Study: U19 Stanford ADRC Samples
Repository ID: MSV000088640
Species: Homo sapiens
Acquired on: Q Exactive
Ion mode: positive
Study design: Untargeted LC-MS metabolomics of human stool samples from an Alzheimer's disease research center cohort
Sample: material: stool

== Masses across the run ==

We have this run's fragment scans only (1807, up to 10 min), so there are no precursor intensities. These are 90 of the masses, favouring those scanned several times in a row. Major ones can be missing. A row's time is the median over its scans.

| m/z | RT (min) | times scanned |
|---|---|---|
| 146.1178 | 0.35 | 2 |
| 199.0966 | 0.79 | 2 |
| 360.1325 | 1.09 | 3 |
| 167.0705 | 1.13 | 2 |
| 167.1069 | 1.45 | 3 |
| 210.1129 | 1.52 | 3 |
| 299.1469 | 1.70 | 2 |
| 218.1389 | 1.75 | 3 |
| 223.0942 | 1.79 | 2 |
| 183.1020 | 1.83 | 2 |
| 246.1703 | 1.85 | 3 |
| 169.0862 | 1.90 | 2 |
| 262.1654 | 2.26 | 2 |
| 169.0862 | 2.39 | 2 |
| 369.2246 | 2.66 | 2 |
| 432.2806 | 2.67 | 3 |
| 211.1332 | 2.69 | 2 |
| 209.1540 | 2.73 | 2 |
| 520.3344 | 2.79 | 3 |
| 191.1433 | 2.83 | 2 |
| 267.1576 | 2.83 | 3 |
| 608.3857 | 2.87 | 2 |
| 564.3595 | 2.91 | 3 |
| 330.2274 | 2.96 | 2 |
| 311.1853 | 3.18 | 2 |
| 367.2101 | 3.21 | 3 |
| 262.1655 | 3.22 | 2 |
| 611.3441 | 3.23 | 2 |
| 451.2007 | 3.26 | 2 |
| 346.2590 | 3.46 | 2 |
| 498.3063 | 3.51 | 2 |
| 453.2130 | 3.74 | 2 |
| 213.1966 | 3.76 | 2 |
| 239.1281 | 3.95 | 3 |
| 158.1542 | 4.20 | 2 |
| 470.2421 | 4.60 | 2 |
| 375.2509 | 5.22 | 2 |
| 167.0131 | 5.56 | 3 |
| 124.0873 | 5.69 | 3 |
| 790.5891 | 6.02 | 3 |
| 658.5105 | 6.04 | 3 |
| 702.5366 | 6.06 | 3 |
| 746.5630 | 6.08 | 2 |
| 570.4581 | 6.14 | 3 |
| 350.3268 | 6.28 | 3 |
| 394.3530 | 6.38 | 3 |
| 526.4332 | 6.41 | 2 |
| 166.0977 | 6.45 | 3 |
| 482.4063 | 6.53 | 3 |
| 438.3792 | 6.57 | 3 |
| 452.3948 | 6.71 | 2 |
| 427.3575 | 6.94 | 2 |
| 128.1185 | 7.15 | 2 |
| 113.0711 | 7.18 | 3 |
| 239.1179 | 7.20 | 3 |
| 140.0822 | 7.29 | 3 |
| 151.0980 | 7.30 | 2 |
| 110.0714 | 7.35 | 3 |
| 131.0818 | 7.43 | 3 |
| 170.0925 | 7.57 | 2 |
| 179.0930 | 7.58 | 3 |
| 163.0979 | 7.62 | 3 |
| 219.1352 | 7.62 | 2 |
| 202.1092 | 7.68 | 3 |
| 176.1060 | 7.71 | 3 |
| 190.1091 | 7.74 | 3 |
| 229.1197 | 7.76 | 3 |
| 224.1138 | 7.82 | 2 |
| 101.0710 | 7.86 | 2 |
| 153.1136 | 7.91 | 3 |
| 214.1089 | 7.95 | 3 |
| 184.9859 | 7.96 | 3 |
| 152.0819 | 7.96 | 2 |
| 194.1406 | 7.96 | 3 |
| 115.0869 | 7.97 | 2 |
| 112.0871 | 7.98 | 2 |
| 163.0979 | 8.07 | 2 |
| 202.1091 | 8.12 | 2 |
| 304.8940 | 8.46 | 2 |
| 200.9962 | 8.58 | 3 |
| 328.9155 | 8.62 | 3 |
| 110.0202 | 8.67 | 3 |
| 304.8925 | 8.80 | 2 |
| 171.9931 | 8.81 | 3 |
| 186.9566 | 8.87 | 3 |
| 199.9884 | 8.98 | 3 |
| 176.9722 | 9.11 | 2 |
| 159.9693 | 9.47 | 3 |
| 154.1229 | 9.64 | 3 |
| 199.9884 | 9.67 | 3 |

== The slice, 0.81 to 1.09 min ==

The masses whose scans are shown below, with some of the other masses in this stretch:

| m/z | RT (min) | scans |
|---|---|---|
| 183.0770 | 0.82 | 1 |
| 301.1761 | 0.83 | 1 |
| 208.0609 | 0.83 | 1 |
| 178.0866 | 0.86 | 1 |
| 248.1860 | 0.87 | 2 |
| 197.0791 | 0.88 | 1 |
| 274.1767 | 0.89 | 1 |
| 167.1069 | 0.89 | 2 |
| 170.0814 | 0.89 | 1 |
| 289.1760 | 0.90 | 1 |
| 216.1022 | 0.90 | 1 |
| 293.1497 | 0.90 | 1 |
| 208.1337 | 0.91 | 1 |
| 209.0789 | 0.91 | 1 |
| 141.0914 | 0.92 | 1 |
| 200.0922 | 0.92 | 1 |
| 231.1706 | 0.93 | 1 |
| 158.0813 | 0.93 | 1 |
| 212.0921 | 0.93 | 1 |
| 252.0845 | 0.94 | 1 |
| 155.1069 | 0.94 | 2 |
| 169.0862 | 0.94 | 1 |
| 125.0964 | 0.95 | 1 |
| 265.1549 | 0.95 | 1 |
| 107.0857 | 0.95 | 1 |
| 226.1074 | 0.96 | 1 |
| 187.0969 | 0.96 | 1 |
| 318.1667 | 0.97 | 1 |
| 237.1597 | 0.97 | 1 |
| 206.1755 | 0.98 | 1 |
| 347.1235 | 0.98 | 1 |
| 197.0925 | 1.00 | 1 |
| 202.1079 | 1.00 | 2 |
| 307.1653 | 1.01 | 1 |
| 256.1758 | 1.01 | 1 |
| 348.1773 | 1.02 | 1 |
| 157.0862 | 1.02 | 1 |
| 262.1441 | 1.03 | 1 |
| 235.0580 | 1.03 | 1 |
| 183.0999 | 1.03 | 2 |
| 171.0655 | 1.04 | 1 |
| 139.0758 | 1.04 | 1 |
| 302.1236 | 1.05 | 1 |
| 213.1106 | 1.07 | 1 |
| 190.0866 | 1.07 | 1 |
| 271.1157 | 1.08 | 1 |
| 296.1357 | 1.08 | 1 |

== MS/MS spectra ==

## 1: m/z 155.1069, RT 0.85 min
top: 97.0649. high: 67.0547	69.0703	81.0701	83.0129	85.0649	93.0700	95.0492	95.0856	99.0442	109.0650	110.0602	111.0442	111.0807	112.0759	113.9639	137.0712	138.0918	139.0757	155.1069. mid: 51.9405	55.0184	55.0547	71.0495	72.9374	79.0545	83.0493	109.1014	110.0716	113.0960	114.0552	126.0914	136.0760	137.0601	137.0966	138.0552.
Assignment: Likely formula C9H14O2 ([M+H]+, ion C9H15O2+).
Peak assignments:
- 155.1069 precursor
- 139.0757 C8H11O2+ (CH4 lost)
- 137.0966 C9H13O+ (H2O lost)
- 113.0960 C7H13O+ (C2H2O lost)
- 111.0807 C7H11O+ (C2H4O lost)
- 111.0442 C6H7O2+ (C3H8 lost)
- 109.1014 C8H13+ (CH2O2 lost)
- 109.0650 C7H9O+ (C2H6O lost)
- 99.0442 C5H7O2+ (C4H8 lost)
- 97.0649 C6H9O+ (C3H6O lost)
- 95.0856 C7H11+ (C2H4O2 lost)
- 95.0492 C6H7O+ (C3H8O lost)
- 93.0700 C7H9+ (C2H6O2 lost)
- 85.0649 C5H9O+ (C4H6O lost)
- 83.0493 C5H7O+ (C4H8O lost)
- 83.0129 C4H3O2+ (C5H12 lost)
- 81.0701 C6H9+ (C3H6O2 lost)
- 79.0545 C6H7+ (C3H8O2 lost)
- 71.0495 C4H7O+ (C5H8O lost)
- 69.0703 C5H9+ (C4H6O2 lost)
- 67.0547 C5H7+ (C4H8O2 lost)
- 55.0547 C4H7+
- 55.0184 C3H3O+
Candidates for C9H14O2 [M+H]+, with the chance of each:
- 0.06 4-methyloct-3-ene-2,7-dione, CC(=O)C=C(C)CCC(C)=O
- 0.06 3-methyloct-3-ene-2,7-dione, CC(=O)CCC=C(C)C(C)=O
- 0.88 other

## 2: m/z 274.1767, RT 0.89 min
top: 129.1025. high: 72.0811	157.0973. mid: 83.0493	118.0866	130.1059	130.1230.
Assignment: Likely formula C12H23N3O4 ([M+H]+, ion C12H24N3O4+).
Peak assignments:
- 157.0973 C7H13N2O2+
- 130.1230 C7H16NO+
- 129.1025 C6H13N2O+
- 118.0866 C5H12NO2+
- 83.0493 C5H7O+
- 72.0811 C4H10N+
Candidates for C12H23N3O4 [M+H]+, with the chance of each:
- 0.45 Gly-Val-Val, CC(C)C(NC(=O)C(NC(=O)CN)C(C)C)C(=O)O
- 0.05 Val-Gly-Val, CC(C)C(N)C(=O)NCC(=O)NC(C(=O)O)C(C)C
- 0.50 other

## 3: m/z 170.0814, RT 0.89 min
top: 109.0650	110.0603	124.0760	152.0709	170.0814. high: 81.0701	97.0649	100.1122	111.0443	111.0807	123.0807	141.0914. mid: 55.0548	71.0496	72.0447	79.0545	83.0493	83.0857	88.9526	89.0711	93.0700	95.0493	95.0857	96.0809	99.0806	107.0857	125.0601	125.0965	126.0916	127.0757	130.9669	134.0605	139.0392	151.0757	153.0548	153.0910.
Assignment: The ion is C8H12NO3+.
Peak assignments:
- 170.0814 precursor
- 153.0548 C8H9O3+ (NH3 lost)
- 152.0709 C8H10NO2+ (H2O lost)
- 139.0392 C7H7O3+ (CH5N lost)
- 134.0605 C8H8NO+ (2 H2O lost)
- 127.0757 C7H11O2+ (HNCO lost)
- 126.0916 C7H12NO+ (CO2 lost)
- 125.0601 C7H9O2+ (CH3NO lost)
- 124.0760 C7H10NO+ (CH2O2 lost)
- 111.0807 C7H11O+ (CHNO2 lost)
- 111.0443 C6H7O2+ (C2H5NO lost)
- 110.0603 C6H8NO+ (C2H4O2 lost)
- 109.0650 C7H9O+ (CH3NO2 lost)
- 99.0806 C6H11O+ (C2HNO2 lost)
- 97.0649 C6H9O+ (C2H3NO2 lost)
- 96.0809 C6H10N+ (C2H2O3 lost)
- 95.0857 C7H11+ (CHNO3 lost)
- 95.0493 C6H7O+ (C2H5NO2 lost)
- 93.0700 C7H9+ (CH3NO3 lost)
- 83.0857 C6H11+ (C2HNO3 lost)
- 83.0493 C5H7O+ (C3H5NO2 lost)
- 81.0701 C6H9+ (C2H3NO3 lost)
- 79.0545 C6H7+ (C2H5NO3 lost)
- 72.0447 C3H6NO+ (C5H6O2 lost)
- 71.0496 C4H7O+ (C4H5NO2 lost)
- 55.0548 C4H7+

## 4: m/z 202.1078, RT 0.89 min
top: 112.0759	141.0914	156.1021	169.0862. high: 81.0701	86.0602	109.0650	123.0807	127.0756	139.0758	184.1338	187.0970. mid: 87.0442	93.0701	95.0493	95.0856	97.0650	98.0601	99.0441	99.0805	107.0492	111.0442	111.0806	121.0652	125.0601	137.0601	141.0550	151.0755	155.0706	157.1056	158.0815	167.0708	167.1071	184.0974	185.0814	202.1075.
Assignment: The ion is C9H16NO4+.
Peak assignments:
- 202.1075 precursor
- 185.0814 C9H13O4+ (NH3 lost)
- 184.0974 C9H14NO3+ (H2O lost)
- 167.0708 C9H11O3+ (H2O + NH3 lost)
- 158.0815 C7H12NO3+ (C2H4O lost)
- 156.1021 C8H14NO2+ (CH2O2 lost)
- 155.0706 C8H11O3+ (CH5NO lost)
- 141.0914 C8H13O2+ (CH3NO2 lost)
- 141.0550 C7H9O3+ (C2H7NO lost)
- 139.0758 C8H11O2+ (CH5NO2 lost)
- 137.0601 C8H9O2+
- 127.0756 C7H11O2+ (C2H5NO2 lost)
- 125.0601 C7H9O2+ (C2H7NO2 lost)
- 123.0807 C8H11O+ (CH5NO3 lost)
- 121.0652 C8H9O+
- 112.0759 C6H10NO+ (C3H6O3 lost)
- 111.0806 C7H11O+ (C2H5NO3 lost)
- 111.0442 C6H7O2+ (C3H9NO2 lost)
- 109.0650 C7H9O+ (C2H7NO3 lost)
- 107.0492 C7H7O+
- 99.0805 C6H11O+
- 99.0441 C5H7O2+
- 98.0601 C5H8NO+
- 97.0650 C6H9O+
- 95.0856 C7H11+
- 95.0493 C6H7O+
- 93.0701 C7H9+
- 87.0442 C4H7O2+
- 86.0602 C4H8NO+
- 81.0701 C6H9+

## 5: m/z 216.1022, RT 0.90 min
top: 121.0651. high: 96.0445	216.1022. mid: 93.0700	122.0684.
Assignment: Likely formula C13H13NO2 ([M+H]+, ion C13H14NO2+).
Peak assignments:
- 216.1022 precursor
- 121.0651 C8H9O+ (C5H5NO lost)
- 96.0445 C5H6NO+
- 93.0700 C7H9+

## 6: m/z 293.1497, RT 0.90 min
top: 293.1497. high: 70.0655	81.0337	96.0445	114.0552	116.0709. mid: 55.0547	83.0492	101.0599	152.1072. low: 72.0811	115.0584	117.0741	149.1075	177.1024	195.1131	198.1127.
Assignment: Best formula C15H20N2O4 as [M+H]+; not identified further.
Peak assignments:
- 293.1497 precursor
- 198.1127 C10H16NO3+ (C5H5NO lost)
- 195.1131 C10H15N2O2+ (C5H6O2 lost)
- 177.1024 C10H13N2O+
- 152.1072 C9H14NO+
- 149.1075 C9H13N2+
- 116.0709 C5H10NO2+
- 114.0552 C5H8NO2+
- 101.0599 C5H9O2+
- 96.0445 C5H6NO+
- 83.0492 C5H7O+
- 81.0337 C5H5O+
- 72.0811 C4H10N+
- 70.0655 C4H8N+
- 55.0547 C4H7+

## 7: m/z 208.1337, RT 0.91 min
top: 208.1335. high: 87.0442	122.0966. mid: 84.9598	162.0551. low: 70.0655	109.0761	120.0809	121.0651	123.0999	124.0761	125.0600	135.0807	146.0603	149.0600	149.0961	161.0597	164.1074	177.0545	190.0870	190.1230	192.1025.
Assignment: The ion is C12H18NO2+.
Peak assignments:
- 208.1335 precursor
- 192.1025 C11H14NO2+ (CH4 lost)
- 190.1230 C12H16NO+ (H2O lost)
- 164.1074 C10H14NO+ (C2H4O lost)
- 149.0961 C10H13O+ (C2H5NO lost)
- 149.0600 C9H9O2+ (C3H9N lost)
- 146.0603 C9H8NO+
- 135.0807 C9H11O+ (C3H7NO lost)
- 125.0600 C7H9O2+ (C5H9N lost)
- 124.0761 C7H10NO+ (C5H8O lost)
- 122.0966 C8H12N+ (C4H6O2 lost)
- 121.0651 C8H9O+ (C4H9NO lost)
- 120.0809 C8H10N+ (C4H8O2 lost)
- 87.0442 C4H7O2+
- 70.0655 C4H8N+
Candidates for C12H18NO2 [M]+, with the chance of each:
- 0.21 4-(2,4,6-trimethylpyridin-1-ium-1-yl)butanoic acid, Cc1cc(C)[n+](CCCC(=O)O)c(C)c1
- 0.79 other

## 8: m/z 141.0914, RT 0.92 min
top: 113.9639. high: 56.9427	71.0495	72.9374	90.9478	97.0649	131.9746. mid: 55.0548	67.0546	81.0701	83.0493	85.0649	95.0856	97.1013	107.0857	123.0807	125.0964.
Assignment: Likely formula C8H12O2 ([M+H]+, ion C8H13O2+). Much of the strong signal is not assigned to this ion.

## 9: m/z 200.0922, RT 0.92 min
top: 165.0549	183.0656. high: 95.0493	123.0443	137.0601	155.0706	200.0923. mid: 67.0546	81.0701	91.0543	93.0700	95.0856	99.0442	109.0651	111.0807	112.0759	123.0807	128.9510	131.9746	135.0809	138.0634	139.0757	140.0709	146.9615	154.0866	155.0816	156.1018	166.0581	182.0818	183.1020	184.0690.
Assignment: The ion is C9H14NO4+.
Peak assignments:
- 200.0923 precursor
- 183.0656 C9H11O4+ (NH3 lost)
- 182.0818 C9H12NO3+ (H2O lost)
- 165.0549 C9H9O3+ (H2O + NH3 lost)
- 156.1018 C8H14NO2+ (CO2 lost)
- 155.0706 C8H11O3+ (CH3NO lost)
- 154.0866 C8H12NO2+ (CH2O2 lost)
- 140.0709 C7H10NO2+ (C2H4O2 lost)
- 139.0757 C8H11O2+ (CH3NO2 lost)
- 137.0601 C8H9O2+ (CH5NO2 lost)
- 123.0807 C8H11O+ (CH3NO3 lost)
- 123.0443 C7H7O2+ (C2H7NO2 lost)
- 112.0759 C6H10NO+ (C3H4O3 lost)
- 111.0807 C7H11O+ (C2H3NO3 lost)
- 109.0651 C7H9O+ (C2H5NO3 lost)
- 99.0442 C5H7O2+
- 95.0856 C7H11+
- 95.0493 C6H7O+
- 93.0700 C7H9+
- 91.0543 C7H7+
- 81.0701 C6H9+
- 67.0546 C5H7+

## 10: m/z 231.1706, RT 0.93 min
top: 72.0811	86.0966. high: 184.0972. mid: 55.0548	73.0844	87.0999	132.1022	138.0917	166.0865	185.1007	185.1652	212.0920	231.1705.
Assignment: [M+H]+ of C11H22N2O3. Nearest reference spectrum ValylIsoleucine, O=C(NC(C(=O)O)C(C)CC)C(N)C(C)C; the fit is partial, so an isomer is as likely. Ambiguous: Leucylvaline (CC(C)CC(N)C(=O)NC(C(=O)O)C(C)C) fits too.
Peak assignments:
- 231.1705 precursor
- 185.1652 C10H21N2O+ (CH2O2 lost)
- 132.1022 C6H14NO2+ (C5H9NO lost)
- 86.0966 C5H12N+
- 72.0811 C4H10N+
- 55.0548 C4H7+

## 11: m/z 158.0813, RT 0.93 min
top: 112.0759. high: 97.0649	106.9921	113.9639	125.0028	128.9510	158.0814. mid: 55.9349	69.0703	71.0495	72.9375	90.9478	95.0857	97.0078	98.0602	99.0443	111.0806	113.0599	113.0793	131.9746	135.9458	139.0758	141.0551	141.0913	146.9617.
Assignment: Likely formula C7H11NO3 ([M+H]+, ion C7H12NO3+).
Peak assignments:
- 158.0814 precursor
- 141.0551 C7H9O3+ (NH3 lost)
- 113.0599 C6H9O2+ (CH3NO lost)
- 112.0759 C6H10NO+ (CH2O2 lost)
- 99.0443 C5H7O2+ (C2H5NO lost)
- 98.0602 C5H8NO+ (C2H4O2 lost)
- 97.0649 C6H9O+ (CH3NO2 lost)
- 71.0495 C4H7O+ (C3H5NO2 lost)
- 69.0703 C5H9+ (C2H3NO3 lost)

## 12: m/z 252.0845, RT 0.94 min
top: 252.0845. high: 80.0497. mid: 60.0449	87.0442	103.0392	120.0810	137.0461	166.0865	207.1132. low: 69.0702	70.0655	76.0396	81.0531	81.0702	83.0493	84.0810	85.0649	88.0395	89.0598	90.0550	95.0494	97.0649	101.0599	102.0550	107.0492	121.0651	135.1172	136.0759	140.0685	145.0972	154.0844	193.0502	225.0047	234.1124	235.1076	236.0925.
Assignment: Best ion formula, uncertain: C10H15NNaO5+. Another ion of the same compound would help confirm this.
Peak assignments:
- 252.0845 precursor
- 193.0502 C10H9O4+
- 166.0865 C9H12NO2+ (CH3NaO3 lost)
- 154.0844 C6H13NNaO2+ (C4H2O3 lost)
- 140.0685 C5H11NNaO2+
- 136.0759 C8H10NO+
- 121.0651 C8H9O+
- 120.0810 C8H10N+
- 107.0492 C7H7O+
- 103.0392 C4H7O3+
- 102.0550 C4H8NO2+
- 101.0599 C5H9O2+
- 97.0649 C6H9O+
- 95.0494 C6H7O+
- 90.0550 C3H8NO2+
- 89.0598 C4H9O2+
- 88.0395 C3H6NO2+
- 87.0442 C4H7O2+
- 85.0649 C5H9O+
- 84.0810 C5H10N+
- 83.0493 C5H7O+
- 81.0702 C6H9+
- 80.0497 C5H6N+
- 76.0396 C2H6NO2+
- 70.0655 C4H8N+
- 69.0702 C5H9+
- 60.0449 C2H6NO+

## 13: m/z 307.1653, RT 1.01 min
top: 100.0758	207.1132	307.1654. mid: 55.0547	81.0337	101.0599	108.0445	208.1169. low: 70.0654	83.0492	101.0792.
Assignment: Best ion formula, uncertain: C16H23N2O4+. Another ion of the same compound would help confirm this.
Peak assignments:
- 307.1654 precursor
- 207.1132 C11H15N2O2+
- 108.0445 C6H6NO+
- 101.0599 C5H9O2+
- 100.0758 C5H10NO+
- 83.0492 C5H7O+
- 81.0337 C5H5O+
- 70.0654 C4H8N+
- 55.0547 C4H7+

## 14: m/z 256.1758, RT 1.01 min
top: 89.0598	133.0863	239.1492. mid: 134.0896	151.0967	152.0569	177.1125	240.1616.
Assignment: Likely pentaethylene glycol, OCCOCCOCCOCCOCCO (C10H22O6, [M+NH4]+).
Peak assignments:
- 239.1492 C10H23O6+ (NH3 lost)
- 177.1125 C8H17O4+
- 151.0967 C6H15O4+
- 133.0863 C6H13O3+
- 89.0598 C4H9O2+
Candidates for C10H22O6 [M+NH4]+, with the chance of each:
- 0.90 pentaethylene glycol, OCCOCCOCCOCCOCCO
- 0.10 other

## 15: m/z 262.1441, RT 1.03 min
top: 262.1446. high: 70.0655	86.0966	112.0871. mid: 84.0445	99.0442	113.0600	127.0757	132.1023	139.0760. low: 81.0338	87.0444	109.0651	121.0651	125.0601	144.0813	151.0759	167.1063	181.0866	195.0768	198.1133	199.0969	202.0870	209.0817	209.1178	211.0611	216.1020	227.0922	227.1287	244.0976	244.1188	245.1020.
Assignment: Best ion formula, uncertain: C15H20NO3+.
Peak assignments:
- 262.1446 precursor
- 216.1020 C13H14NO2+ (C2H6O lost)
- 209.1178 C12H17O3+ (C3H3N lost)
- 202.0870 C12H12NO2+ (C3H8O lost)
- 198.1133 C10H16NO3+ (C5H4 lost)
- 181.0866 C10H13O3+ (C5H7N lost)
- 167.1063 C10H15O2+ (C5H5NO lost)
- 151.0759 C9H11O2+
- 144.0813 C10H10N+
- 139.0760 C8H11O2+
- 132.1023 C6H14NO2+
- 127.0757 C7H11O2+
- 125.0601 C7H9O2+
- 121.0651 C8H9O+
- 113.0600 C6H9O2+
- 109.0651 C7H9O+
- 99.0442 C5H7O2+
- 87.0444 C4H7O2+
- 86.0966 C5H12N+
- 84.0445 C4H6NO+
- 81.0338 C5H5O+
- 70.0655 C4H8N+

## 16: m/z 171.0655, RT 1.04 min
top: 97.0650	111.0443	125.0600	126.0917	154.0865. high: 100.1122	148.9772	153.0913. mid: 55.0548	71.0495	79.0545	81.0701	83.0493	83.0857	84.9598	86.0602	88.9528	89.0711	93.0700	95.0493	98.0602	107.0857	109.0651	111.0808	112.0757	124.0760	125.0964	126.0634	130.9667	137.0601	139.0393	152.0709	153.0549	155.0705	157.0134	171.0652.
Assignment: Likely formula C8H10O4 ([M+H]+, ion C8H11O4+). Much of the strong signal is not assigned to this ion.

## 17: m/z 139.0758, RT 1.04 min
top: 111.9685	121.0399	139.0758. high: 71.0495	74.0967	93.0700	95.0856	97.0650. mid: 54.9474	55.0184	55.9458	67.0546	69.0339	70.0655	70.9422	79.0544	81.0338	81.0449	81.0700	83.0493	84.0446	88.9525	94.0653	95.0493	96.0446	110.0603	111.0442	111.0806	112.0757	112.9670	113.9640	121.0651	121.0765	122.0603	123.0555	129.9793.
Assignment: The ion is C8H11O2+. This scan alone may not settle the call.

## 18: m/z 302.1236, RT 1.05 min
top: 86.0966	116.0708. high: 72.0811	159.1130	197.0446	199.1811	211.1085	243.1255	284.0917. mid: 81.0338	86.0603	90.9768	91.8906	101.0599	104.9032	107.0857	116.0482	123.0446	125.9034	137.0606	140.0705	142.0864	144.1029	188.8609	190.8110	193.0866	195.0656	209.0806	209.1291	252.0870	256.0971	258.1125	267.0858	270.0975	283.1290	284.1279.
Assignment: Best ion formula, uncertain: C13H20NO7+. This scan alone may not settle the call.
Peak assignments:
- 270.0975 C12H16NO6+ (CH4O lost)
- 267.0858 C13H15O6+ (H2O + NH3 lost)
- 252.0870 C12H14NO5+
- 209.0806 C11H13O4+ (C2H7NO3 lost)
- 197.0446 C9H9O5+
- 195.0656 C10H11O4+
- 193.0866 C11H13O3+
- 144.1029 C7H14NO2+
- 142.0864 C7H12NO2+
- 140.0705 C7H10NO2+
- 137.0606 C8H9O2+
- 123.0446 C7H7O2+
- 116.0708 C5H10NO2+
- 107.0857 C8H11+
- 101.0599 C5H9O2+
- 86.0966 C5H12N+
- 86.0603 C4H8NO+
- 81.0338 C5H5O+
- 72.0811 C4H10N+
Candidates for C13H19NO7 [M+H]+, with the chance of each:
- 0.28 CCC1=C(C)C(=O)N(C2OC(CO)C(O)C(O)C2O)C1=O
- 0.72 other

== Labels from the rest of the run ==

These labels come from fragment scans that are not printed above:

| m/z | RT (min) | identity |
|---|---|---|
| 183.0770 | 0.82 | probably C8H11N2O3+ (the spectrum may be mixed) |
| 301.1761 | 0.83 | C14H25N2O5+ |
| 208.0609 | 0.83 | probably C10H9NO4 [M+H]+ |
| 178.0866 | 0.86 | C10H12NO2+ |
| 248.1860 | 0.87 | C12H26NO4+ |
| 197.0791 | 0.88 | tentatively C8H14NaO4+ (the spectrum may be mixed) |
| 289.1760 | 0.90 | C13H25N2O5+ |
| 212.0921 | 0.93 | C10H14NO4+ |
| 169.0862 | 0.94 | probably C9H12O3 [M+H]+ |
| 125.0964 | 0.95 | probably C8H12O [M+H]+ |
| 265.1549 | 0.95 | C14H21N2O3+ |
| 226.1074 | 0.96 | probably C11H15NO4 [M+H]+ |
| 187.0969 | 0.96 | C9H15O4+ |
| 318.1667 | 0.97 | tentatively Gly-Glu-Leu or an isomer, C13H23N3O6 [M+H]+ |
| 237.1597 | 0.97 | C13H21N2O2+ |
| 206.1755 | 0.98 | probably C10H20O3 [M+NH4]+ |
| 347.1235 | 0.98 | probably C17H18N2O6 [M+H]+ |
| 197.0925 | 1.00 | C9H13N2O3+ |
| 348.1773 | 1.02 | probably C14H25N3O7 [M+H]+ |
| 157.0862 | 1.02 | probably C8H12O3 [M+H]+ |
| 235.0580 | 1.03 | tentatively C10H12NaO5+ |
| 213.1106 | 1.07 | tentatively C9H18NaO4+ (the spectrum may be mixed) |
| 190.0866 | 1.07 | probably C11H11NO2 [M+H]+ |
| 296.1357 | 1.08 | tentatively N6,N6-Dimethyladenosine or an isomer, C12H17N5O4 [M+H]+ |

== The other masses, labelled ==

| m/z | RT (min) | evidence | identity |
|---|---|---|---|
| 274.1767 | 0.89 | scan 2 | probably C12H23N3O4 [M+H]+ |
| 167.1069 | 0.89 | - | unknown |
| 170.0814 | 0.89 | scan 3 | C8H12NO3+ |
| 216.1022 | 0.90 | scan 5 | probably C13H13NO2 [M+H]+ |
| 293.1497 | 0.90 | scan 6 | probably C15H20N2O4 [M+H]+ |
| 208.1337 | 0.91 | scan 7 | C12H18NO2+ |
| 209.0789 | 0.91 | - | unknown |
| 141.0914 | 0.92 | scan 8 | probably C8H12O2 [M+H]+ (the spectrum may be mixed) |
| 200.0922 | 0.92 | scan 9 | C9H14NO4+ |
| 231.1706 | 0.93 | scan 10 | tentatively ValylIsoleucine or an isomer, C11H22N2O3 [M+H]+ |
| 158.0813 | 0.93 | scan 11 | probably C7H11NO3 [M+H]+ |
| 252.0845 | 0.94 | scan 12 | tentatively C10H15NNaO5+ |
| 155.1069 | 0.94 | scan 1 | probably C9H14O2 [M+H]+ |
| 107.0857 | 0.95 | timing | probably [M+H-H2O]+ of the molecule that gives 125.0964 (C8H12O) |
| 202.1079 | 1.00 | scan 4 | C9H16NO4+ |
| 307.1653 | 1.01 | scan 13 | tentatively C16H23N2O4+ |
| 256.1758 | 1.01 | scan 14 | likely pentaethylene glycol, C10H22O6 [M+NH4]+, usually a lab contaminant |
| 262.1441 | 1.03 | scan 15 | tentatively C15H20NO3+ |
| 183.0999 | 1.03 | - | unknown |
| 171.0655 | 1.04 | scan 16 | probably C8H10O4 [M+H]+ (the spectrum may be mixed) |
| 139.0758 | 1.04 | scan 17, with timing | probably [M+H-H2O]+ of the molecule that gives 157.0862 (C8H12O3) |
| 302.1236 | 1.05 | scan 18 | tentatively C13H20NO7+ |
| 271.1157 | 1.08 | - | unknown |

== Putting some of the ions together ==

- At 0.95 min, 2 masses probably come from one molecule, C8H12O: 125.0964 [M+H]+ and 107.0857 [M+H-H2O]+.
- At 1.02 min, 2 masses probably come from one molecule, C8H12O3: 157.0862 [M+H]+ and 139.0758 [M+H-H2O]+.